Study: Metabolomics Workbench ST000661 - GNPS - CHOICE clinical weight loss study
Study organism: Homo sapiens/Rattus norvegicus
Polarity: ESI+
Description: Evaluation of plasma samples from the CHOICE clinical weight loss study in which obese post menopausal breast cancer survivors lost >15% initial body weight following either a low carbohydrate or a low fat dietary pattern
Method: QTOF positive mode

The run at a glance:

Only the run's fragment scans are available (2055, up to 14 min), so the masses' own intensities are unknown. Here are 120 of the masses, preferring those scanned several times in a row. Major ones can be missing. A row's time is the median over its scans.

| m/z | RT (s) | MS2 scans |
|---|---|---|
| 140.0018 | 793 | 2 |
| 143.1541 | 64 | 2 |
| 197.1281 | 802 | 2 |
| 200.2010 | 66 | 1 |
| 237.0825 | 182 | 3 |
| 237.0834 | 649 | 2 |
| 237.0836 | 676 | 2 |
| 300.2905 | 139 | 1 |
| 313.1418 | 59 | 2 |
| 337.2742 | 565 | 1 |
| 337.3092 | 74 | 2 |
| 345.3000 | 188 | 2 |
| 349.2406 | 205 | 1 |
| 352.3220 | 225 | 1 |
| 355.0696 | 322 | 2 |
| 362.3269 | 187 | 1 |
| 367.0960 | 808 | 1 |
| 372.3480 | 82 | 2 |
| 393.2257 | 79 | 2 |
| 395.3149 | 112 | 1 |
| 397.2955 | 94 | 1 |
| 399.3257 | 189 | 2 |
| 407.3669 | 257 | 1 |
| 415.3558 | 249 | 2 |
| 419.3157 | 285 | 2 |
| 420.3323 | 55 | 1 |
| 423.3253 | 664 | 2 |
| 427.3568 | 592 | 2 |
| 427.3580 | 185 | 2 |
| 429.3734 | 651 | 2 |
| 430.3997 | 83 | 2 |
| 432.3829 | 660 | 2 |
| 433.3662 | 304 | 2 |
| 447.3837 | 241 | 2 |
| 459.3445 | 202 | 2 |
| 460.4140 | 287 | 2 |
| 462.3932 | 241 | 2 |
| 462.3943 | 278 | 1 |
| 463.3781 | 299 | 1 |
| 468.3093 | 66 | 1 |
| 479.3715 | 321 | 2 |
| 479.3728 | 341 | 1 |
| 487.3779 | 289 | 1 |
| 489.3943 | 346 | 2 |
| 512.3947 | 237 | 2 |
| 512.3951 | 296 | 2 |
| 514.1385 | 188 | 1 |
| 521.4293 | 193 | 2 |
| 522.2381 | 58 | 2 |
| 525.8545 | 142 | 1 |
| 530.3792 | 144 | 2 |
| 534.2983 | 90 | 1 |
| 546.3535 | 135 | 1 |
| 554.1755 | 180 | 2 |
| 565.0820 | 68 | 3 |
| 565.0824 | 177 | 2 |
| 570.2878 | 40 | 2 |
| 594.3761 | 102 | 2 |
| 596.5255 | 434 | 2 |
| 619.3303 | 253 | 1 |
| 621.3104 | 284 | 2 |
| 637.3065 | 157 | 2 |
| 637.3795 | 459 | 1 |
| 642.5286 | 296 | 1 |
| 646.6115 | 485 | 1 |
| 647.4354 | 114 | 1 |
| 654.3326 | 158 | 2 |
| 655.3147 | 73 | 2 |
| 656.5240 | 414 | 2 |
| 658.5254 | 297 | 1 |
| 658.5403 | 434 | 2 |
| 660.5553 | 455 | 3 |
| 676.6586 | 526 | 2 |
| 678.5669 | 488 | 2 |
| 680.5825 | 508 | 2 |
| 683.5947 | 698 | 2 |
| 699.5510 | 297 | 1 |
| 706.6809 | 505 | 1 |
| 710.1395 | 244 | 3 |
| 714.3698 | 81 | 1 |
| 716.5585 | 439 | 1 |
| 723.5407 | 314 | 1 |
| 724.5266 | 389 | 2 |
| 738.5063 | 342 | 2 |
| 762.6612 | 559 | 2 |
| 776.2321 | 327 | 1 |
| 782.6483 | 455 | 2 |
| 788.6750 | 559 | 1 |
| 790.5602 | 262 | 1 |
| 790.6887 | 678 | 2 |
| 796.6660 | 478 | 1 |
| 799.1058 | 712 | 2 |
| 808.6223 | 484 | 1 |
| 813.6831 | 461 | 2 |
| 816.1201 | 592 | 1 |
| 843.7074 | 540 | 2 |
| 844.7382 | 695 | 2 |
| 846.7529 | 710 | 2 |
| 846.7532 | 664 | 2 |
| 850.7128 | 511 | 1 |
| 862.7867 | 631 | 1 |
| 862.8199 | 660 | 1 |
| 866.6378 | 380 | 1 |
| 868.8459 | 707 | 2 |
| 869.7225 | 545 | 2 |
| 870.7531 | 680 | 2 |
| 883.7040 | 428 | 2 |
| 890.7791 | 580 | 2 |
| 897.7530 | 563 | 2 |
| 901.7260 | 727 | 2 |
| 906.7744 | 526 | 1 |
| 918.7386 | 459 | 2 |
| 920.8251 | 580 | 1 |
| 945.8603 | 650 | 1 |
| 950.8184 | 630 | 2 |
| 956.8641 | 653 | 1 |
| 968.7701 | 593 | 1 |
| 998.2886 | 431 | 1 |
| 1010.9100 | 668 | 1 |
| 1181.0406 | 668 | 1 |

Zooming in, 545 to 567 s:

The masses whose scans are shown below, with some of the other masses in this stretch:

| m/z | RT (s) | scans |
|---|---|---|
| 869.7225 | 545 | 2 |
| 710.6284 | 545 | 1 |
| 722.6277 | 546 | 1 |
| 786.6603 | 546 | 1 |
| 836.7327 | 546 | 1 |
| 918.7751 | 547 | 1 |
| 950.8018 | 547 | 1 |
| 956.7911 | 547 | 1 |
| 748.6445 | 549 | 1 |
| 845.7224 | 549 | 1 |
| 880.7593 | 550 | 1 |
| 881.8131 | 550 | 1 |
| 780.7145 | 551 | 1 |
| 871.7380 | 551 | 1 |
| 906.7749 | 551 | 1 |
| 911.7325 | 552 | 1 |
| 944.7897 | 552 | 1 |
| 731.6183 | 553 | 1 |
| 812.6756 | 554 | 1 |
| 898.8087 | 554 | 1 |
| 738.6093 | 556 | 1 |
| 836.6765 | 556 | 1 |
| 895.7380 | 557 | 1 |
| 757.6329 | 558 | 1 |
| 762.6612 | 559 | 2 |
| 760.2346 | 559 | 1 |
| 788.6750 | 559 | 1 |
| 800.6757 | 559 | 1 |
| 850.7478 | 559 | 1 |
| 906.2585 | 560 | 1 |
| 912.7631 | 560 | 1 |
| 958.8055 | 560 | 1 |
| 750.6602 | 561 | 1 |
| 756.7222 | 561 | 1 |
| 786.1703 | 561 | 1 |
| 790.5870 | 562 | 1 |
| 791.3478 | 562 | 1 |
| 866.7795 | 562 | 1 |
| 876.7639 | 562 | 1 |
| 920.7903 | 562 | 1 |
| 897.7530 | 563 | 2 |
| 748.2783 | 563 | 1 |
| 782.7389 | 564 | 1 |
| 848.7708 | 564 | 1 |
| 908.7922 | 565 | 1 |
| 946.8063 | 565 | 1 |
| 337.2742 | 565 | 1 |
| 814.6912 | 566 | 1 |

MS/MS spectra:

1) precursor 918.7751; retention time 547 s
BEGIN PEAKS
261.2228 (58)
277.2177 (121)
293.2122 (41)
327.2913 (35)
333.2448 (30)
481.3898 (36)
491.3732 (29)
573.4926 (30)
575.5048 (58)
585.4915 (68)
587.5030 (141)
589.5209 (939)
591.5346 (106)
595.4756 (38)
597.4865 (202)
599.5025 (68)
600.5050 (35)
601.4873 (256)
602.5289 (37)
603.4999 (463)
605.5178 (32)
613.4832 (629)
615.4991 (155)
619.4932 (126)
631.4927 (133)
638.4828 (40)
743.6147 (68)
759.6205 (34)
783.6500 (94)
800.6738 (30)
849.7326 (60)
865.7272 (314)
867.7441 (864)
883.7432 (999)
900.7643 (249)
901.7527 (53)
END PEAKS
Tentative composition C56H104NO8+.
Peak formulas, by exact mass:
261.2228: C18H29O+
277.2177: C18H29O2+
293.2122: C18H29O3+
575.5048: C37H67O4+
585.4915: C38H65O4+
587.5030: C38H67O4+
589.5209: C38H69O4+
591.5346: C38H71O4+
599.5025: C39H67O4+
603.4999: C38H67O5+
615.4991: C39H67O5+
619.4932: C38H67O6+
631.4927: C39H67O6+
865.7272: C56H97O6+ (2 H2O + NH3 lost)
883.7432: C56H99O7+ (H2O + NH3 lost)
900.7643: C56H102NO7+ (H2O lost)
901.7527: C56H101O8+ (NH3 lost)

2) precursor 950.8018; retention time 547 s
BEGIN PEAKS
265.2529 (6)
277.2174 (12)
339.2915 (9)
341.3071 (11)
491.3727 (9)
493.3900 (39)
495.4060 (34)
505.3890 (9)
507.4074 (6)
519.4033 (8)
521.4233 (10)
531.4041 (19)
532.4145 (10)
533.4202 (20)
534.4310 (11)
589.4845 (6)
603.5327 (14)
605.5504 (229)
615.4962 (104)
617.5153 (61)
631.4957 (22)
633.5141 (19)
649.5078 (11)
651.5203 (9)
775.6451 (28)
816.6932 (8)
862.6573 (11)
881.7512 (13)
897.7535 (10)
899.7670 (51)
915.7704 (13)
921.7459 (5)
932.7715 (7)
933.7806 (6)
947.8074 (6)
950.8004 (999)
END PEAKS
Tentative composition C57H108NO9+.
Peak formulas, by exact mass:
277.2174: C18H29O2+
341.3071: C21H41O3+
493.3900: C30H53O5+
495.4060: C30H55O5+
533.4202: C33H57O5+
605.5504: C39H73O4+
617.5153: C39H69O5+
649.5078: C39H69O7+
775.6451: C48H87O7+
897.7535: C57H101O7+ (2 H2O + NH3 lost)
915.7704: C57H103O8+ (H2O + NH3 lost)
950.8004: C57H108NO9+ (precursor)

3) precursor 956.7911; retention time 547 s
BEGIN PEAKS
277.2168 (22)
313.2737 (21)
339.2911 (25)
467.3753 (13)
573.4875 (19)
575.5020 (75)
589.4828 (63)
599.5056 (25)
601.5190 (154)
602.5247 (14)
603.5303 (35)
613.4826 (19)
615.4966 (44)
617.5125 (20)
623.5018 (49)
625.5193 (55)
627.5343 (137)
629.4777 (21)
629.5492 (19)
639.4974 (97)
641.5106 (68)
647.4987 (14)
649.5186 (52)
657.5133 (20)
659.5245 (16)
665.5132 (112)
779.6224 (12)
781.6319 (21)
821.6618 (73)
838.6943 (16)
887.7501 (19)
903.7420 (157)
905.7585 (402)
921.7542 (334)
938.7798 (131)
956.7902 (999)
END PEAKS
Tentative composition C59H106NO8+.
Peak formulas, by exact mass:
277.2168: C18H29O2+
313.2737: C19H37O3+
339.2911: C21H39O3+
573.4875: C37H65O4+
575.5020: C37H67O4+
589.4828: C37H65O5+
599.5056: C39H67O4+
601.5190: C39H69O4+
613.4826: C39H65O5+
615.4966: C39H67O5+
617.5125: C39H69O5+
623.5018: C41H67O4+
625.5193: C41H69O4+
627.5343: C41H71O4+
629.4777: C39H65O6+
629.5492: C41H73O4+
639.4974: C41H67O5+
657.5133: C41H69O6+
781.6319: C50H85O6+
838.6943: C53H92NO6+
903.7420: C59H99O6+ (2 H2O + NH3 lost)
921.7542: C59H101O7+ (H2O + NH3 lost)
938.7798: C59H104NO7+ (H2O lost)
956.7902: C59H106NO8+ (precursor)

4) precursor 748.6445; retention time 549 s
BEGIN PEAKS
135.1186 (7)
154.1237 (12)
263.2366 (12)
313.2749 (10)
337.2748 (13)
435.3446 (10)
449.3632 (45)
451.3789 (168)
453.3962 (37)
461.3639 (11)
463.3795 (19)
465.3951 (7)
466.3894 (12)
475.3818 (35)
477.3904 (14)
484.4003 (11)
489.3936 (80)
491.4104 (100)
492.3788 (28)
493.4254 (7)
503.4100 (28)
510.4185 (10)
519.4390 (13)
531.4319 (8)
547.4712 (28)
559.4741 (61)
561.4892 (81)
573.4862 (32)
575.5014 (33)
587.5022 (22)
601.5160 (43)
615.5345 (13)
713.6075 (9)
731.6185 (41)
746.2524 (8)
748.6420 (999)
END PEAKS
Lipid: TG 43:3 (C46H82O6, [M+NH4]+). Sum composition; the individual chains are not resolved.
Peak formulas, by exact mass:
154.1237: C9H16NO+
263.2366: C18H31O+
313.2749: C19H37O3+
337.2748: C21H37O3+
449.3632: C28H49O4+
451.3789: C28H51O4+
453.3962: C28H53O4+
461.3639: C29H49O4+
463.3795: C29H51O4+
465.3951: C29H53O4+
466.3894: C28H52NO4+
484.4003: C28H54NO5+
489.3936: C31H53O4+
491.4104: C31H55O4+
493.4254: C31H57O4+
503.4100: C32H55O4+
510.4185: C30H56NO5+
547.4712: C35H63O4+
559.4741: C36H63O4+
561.4892: C36H65O4+
573.4862: C37H65O4+
587.5022: C38H67O4+
615.5345: C40H71O4+
713.6075: C46H81O5+ (H2O + NH3 lost)
731.6185: C46H83O6+ (NH3 lost)
748.6420: C46H86NO6+ (precursor)

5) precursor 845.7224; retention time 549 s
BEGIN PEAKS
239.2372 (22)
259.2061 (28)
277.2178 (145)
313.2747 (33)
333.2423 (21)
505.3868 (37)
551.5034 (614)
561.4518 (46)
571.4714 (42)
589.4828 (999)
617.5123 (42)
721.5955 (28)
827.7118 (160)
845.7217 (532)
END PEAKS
Tentative composition C53H97O7+.
Peak formulas, by exact mass:
277.2178: C18H29O2+
551.5034: C35H67O4+
561.4518: C35H61O5+
571.4714: C37H63O4+
589.4828: C37H65O5+
617.5123: C39H69O5+
827.7118: C53H95O6+ (H2O lost)
845.7217: C53H97O7+ (precursor)

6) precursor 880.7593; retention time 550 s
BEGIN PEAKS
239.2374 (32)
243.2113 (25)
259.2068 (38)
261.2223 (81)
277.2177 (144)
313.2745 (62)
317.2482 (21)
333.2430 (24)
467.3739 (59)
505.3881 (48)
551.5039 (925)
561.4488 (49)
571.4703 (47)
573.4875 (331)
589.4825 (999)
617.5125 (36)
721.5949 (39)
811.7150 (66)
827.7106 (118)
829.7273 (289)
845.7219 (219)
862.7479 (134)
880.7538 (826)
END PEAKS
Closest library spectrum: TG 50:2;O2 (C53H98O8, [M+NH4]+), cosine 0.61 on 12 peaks; too weak to name it. No confident formula. Mass differences fit H2O to 862.7479, H2O + NH3 to 845.7219.

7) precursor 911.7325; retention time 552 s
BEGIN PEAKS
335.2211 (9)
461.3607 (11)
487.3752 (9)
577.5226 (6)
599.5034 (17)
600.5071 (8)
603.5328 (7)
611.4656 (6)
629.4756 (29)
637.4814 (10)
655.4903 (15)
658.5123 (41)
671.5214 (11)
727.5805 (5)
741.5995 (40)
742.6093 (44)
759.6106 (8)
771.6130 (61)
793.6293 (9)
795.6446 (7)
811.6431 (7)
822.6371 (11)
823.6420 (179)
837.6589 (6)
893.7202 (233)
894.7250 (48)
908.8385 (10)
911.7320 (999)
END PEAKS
Tentative composition C55H100NaO8+.
Peak formulas, by exact mass:
461.3607: C27H50NaO4+
637.4814: C39H66NaO5+
655.4903: C39H68NaO6+
658.5123: C39H71NaO6+•
671.5214: C40H72NaO6+
741.5995: C45H82NaO6+
823.6420: C50H88NaO7+ (C5H12O lost)
893.7202: C55H98NaO7+ (H2O lost)
911.7320: C55H100NaO8+ (precursor)

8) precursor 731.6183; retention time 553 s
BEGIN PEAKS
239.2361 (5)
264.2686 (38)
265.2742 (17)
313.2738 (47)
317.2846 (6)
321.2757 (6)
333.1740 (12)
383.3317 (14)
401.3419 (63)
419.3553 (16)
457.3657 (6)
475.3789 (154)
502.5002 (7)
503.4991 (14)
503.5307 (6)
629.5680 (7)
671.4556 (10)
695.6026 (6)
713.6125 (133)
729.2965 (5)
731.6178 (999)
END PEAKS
Elutes with scan 4, and the two masses fit one molecule, C46H82O6, as [M+NH4]+ there and [M+H]+ here. So this ion is probably C46H83O6+.
Peak formulas, by exact mass:
313.2738: C19H37O3+
383.3317: C27H43O+
401.3419: C27H45O2+
475.3789: C30H51O4+
629.5680: C45H73O+
713.6125: C46H81O5+ (H2O lost)
731.6178: C46H83O6+ (precursor)

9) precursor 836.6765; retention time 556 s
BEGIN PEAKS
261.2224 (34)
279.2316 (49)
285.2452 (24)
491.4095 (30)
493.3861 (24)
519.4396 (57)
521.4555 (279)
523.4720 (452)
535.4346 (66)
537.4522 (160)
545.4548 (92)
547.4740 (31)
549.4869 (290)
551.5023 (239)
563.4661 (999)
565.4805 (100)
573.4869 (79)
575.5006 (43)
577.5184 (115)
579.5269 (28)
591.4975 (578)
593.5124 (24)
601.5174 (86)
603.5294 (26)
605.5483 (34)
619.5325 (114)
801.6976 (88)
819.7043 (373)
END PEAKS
Tentative composition C53H90NO6+.
Peak formulas, by exact mass:
279.2316: C18H31O2+
519.4396: C33H59O4+
521.4555: C33H61O4+
523.4720: C33H63O4+
535.4346: C33H59O5+
537.4522: C33H61O5+
545.4548: C35H61O4+
549.4869: C35H65O4+
551.5023: C35H67O4+
563.4661: C35H63O5+
573.4869: C37H65O4+
577.5184: C37H69O4+
591.4975: C37H67O5+
601.5174: C39H69O4+
619.5325: C39H71O5+

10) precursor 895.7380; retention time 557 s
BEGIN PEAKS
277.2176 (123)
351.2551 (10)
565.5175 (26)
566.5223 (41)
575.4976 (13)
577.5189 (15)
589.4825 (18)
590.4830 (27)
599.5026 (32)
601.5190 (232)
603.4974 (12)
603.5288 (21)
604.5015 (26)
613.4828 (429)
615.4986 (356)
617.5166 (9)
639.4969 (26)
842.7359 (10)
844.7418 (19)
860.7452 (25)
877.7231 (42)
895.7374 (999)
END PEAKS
Tentative composition C55H100NaO7+.
Peak formulas, by exact mass:
277.2176: C18H29O2+
639.4969: C39H68NaO5+
877.7231: C55H98NaO6+ (H2O lost)
895.7374: C55H100NaO7+ (precursor)

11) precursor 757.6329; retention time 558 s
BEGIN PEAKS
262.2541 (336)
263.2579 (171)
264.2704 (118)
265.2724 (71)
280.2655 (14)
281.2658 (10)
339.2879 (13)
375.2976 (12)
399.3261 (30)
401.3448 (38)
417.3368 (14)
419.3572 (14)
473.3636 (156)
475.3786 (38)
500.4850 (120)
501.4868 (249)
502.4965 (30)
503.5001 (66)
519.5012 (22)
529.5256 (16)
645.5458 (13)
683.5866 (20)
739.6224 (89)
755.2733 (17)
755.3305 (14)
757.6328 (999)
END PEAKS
Tentative composition C48H85O6+. Another ion of the same compound would help confirm this.

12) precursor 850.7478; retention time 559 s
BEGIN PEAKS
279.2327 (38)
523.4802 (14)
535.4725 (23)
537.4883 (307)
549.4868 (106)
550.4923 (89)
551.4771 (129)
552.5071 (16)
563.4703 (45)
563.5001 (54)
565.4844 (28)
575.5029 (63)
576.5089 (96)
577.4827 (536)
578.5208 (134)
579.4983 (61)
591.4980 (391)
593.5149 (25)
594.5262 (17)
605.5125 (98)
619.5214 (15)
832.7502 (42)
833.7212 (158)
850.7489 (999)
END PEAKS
Tentative composition C52H100NO7+.
Peak formulas, by exact mass:
279.2327: C18H31O2+
535.4725: C34H63O4+
537.4883: C34H65O4+
549.4868: C35H65O4+
563.4703: C35H63O5+
565.4844: C35H65O5+
575.5029: C37H67O4+
577.4827: C36H65O5+
579.4983: C36H67O5+
591.4980: C37H67O5+
593.5149: C37H69O5+
605.5125: C38H69O5+
833.7212: C52H97O7+ (NH3 lost)
850.7489: C52H100NO7+ (precursor)

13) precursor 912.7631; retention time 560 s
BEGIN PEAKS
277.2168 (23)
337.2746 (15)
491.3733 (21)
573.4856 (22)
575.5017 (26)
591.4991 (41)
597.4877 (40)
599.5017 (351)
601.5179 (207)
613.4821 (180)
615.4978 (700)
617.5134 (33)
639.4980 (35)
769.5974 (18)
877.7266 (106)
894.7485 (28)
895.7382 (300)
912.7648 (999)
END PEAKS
Tentative composition C57H102NO7+.
Peak formulas, by exact mass:
591.4991: C37H67O5+
597.4877: C39H65O4+
599.5017: C39H67O4+
601.5179: C39H69O4+
613.4821: C39H65O5+
615.4978: C39H67O5+
617.5134: C39H69O5+
639.4980: C41H67O5+
877.7266: C57H97O6+ (H2O + NH3 lost)
895.7382: C57H99O7+ (NH3 lost)
912.7648: C57H102NO7+ (precursor)

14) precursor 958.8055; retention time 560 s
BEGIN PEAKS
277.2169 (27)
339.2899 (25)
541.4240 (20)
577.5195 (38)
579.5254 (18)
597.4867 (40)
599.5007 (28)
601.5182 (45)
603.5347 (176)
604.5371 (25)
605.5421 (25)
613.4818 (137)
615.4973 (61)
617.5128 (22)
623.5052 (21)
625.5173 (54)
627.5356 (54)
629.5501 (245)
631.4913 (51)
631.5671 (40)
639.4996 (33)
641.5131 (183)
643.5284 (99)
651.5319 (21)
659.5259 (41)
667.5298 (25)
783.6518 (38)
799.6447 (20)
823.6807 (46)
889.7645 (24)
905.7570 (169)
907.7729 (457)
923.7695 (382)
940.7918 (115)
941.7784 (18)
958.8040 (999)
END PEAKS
Tentative composition C59H108NO8+.
Peak formulas, by exact mass:
277.2169: C18H29O2+
339.2899: C21H39O3+
541.4240: C35H57O4+
577.5195: C37H69O4+
597.4867: C39H65O4+
601.5182: C39H69O4+
603.5347: C39H71O4+
613.4818: C39H65O5+
615.4973: C39H67O5+
617.5128: C39H69O5+
625.5173: C41H69O4+
627.5356: C41H71O4+
629.5501: C41H73O4+
631.4913: C39H67O6+
631.5671: C41H75O4+
641.5131: C41H69O5+
643.5284: C41H71O5+
659.5259: C41H71O6+
783.6518: C50H87O6+
799.6447: C50H87O7+
905.7570: C59H101O6+ (2 H2O + NH3 lost)
923.7695: C59H103O7+ (H2O + NH3 lost)
958.8040: C59H108NO8+ (precursor)

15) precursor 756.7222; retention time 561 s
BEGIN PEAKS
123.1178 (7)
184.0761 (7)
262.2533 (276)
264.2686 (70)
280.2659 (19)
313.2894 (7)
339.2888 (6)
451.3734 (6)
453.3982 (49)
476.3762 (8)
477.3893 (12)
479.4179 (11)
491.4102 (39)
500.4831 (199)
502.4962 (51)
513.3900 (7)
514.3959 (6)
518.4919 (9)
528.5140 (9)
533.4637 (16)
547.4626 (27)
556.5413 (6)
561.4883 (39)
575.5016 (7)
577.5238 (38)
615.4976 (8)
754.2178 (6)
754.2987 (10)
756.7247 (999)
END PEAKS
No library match. Candidate ion formulas, none certain: C50H94NO3+ 0.56. If C50H94NO3+: fragment formulas: 500.4831 C34H62NO+, 264.2686 C18H34N+, 262.2533 C18H32N+.

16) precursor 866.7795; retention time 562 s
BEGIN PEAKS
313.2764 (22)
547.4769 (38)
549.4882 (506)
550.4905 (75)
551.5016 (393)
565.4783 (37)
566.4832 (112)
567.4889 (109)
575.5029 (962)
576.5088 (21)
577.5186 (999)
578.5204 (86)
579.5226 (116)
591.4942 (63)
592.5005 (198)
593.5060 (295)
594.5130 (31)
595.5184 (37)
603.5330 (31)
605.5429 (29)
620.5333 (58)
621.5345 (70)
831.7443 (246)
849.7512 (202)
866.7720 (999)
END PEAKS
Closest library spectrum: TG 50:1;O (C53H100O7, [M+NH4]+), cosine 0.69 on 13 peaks; too weak to name it. No confident formula. Mass differences fit H2O + NH3 to 831.7443.

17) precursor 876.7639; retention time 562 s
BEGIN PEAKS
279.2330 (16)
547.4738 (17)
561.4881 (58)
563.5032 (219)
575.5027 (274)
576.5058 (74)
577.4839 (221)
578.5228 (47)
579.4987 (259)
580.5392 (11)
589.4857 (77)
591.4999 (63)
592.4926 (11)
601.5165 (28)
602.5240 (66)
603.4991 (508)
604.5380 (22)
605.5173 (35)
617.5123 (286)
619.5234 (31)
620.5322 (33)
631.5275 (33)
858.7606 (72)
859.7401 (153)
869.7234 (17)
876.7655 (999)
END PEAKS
Likely formula C54H98O7 ([M+NH4]+, ion C54H102NO7+).
Peak formulas, by exact mass:
561.4881: C36H65O4+
563.5032: C36H67O4+
575.5027: C37H67O4+
577.4839: C36H65O5+
579.4987: C36H67O5+
589.4857: C37H65O5+
591.4999: C37H67O5+
603.4991: C38H67O5+
605.5173: C38H69O5+
617.5123: C39H69O5+
858.7606: C54H100NO6+ (H2O lost)
859.7401: C54H99O7+ (NH3 lost)
876.7655: C54H102NO7+ (precursor)

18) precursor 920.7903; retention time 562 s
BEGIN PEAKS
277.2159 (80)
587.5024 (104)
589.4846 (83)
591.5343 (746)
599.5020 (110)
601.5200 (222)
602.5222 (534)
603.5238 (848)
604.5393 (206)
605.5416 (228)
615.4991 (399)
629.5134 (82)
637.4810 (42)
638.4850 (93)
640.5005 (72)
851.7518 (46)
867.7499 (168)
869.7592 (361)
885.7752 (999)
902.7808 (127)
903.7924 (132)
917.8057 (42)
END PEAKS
Tentative composition C56H106NO8+. A better scan would help confirm this.
Peak formulas, by exact mass:
277.2159: C18H29O2+
587.5024: C38H67O4+
589.4846: C37H65O5+
591.5343: C38H71O4+
601.5200: C39H69O4+
605.5416: C38H71NO4+•
867.7499: C56H99O6+ (2 H2O + NH3 lost)
885.7752: C56H103NO6+•
902.7808: C56H104NO7+ (H2O lost)
903.7924: C56H105NO7+•

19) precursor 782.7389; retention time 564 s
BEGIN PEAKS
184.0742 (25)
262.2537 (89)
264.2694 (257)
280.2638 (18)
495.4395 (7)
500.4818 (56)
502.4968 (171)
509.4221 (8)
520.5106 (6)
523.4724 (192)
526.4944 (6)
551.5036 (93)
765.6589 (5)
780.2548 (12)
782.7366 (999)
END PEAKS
Likely formula C52H95NO3 ([M+H]+, ion C52H96NO3+). A better scan would help confirm this.
Peak formulas, by exact mass:
262.2537: C18H32N+
264.2694: C18H34N+
280.2638: C18H34NO+
500.4818: C34H62NO+
502.4968: C34H64NO+
782.7366: C52H96NO3+ (precursor)

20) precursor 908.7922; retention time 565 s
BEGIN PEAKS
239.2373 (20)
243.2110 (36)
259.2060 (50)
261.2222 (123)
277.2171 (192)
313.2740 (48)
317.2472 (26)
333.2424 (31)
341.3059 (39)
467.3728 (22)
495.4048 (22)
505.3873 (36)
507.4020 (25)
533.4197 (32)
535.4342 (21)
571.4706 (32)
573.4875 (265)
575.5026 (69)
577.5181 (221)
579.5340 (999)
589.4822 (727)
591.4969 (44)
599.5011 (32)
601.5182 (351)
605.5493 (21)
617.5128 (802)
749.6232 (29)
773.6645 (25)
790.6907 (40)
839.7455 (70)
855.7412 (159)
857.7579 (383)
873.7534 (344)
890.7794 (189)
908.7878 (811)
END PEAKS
Likely formula C55H102O8 ([M+NH4]+, ion C55H106NO8+).

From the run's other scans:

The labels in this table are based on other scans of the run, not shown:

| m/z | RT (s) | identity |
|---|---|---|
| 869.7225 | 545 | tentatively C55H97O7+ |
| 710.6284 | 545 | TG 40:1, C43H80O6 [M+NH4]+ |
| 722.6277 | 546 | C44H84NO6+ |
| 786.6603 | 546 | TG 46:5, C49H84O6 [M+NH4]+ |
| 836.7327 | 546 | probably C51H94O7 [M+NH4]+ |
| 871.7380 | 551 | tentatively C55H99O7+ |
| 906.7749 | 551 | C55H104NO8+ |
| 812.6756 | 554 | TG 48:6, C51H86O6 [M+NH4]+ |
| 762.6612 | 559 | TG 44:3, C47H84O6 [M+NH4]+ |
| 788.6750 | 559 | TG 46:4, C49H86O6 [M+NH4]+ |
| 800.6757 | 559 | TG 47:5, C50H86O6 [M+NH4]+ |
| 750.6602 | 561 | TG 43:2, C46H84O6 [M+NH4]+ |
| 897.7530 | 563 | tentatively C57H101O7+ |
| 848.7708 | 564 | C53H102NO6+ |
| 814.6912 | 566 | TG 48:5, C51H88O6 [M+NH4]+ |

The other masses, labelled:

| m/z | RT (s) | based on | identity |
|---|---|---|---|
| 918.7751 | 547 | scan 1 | tentatively C56H104NO8+ |
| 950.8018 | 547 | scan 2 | tentatively C57H108NO9+ |
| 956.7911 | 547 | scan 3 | tentatively C59H106NO8+ |
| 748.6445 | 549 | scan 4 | TG 43:3, C46H82O6 [M+NH4]+ |
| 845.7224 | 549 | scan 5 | tentatively C53H97O7+ |
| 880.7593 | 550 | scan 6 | unlabelled |
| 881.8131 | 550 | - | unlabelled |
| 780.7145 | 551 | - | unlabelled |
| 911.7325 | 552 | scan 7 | tentatively C55H100NaO8+ |
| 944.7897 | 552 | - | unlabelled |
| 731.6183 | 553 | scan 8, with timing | probably [M+H]+ of the molecule that gives 748.6445 (TG 43:3) |
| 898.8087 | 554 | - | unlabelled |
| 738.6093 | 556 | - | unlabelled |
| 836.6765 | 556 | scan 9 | tentatively C53H90NO6+ |
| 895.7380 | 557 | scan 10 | tentatively C55H100NaO7+ |
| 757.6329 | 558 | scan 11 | tentatively C48H85O6+ |
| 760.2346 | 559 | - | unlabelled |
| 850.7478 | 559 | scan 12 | tentatively C52H100NO7+ |
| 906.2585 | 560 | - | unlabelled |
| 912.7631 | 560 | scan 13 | tentatively C57H102NO7+ |
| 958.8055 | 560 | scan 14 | tentatively C59H108NO8+ |
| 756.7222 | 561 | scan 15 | unlabelled |
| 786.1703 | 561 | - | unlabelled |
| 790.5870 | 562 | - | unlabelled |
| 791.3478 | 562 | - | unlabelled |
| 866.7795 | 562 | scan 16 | unlabelled |
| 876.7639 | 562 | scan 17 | probably C54H98O7 [M+NH4]+ |
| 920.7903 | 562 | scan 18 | tentatively C56H106NO8+ |
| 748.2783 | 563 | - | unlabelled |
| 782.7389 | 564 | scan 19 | probably C52H95NO3 [M+H]+ |
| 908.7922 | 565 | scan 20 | probably C55H102O8 [M+NH4]+ |
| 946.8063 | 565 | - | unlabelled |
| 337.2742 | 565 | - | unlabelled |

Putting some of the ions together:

- At 549 s, 2 masses probably come from one molecule, TG 43:3 (C46H82O6): 748.6445 [M+NH4]+ and 731.6183 [M+H]+.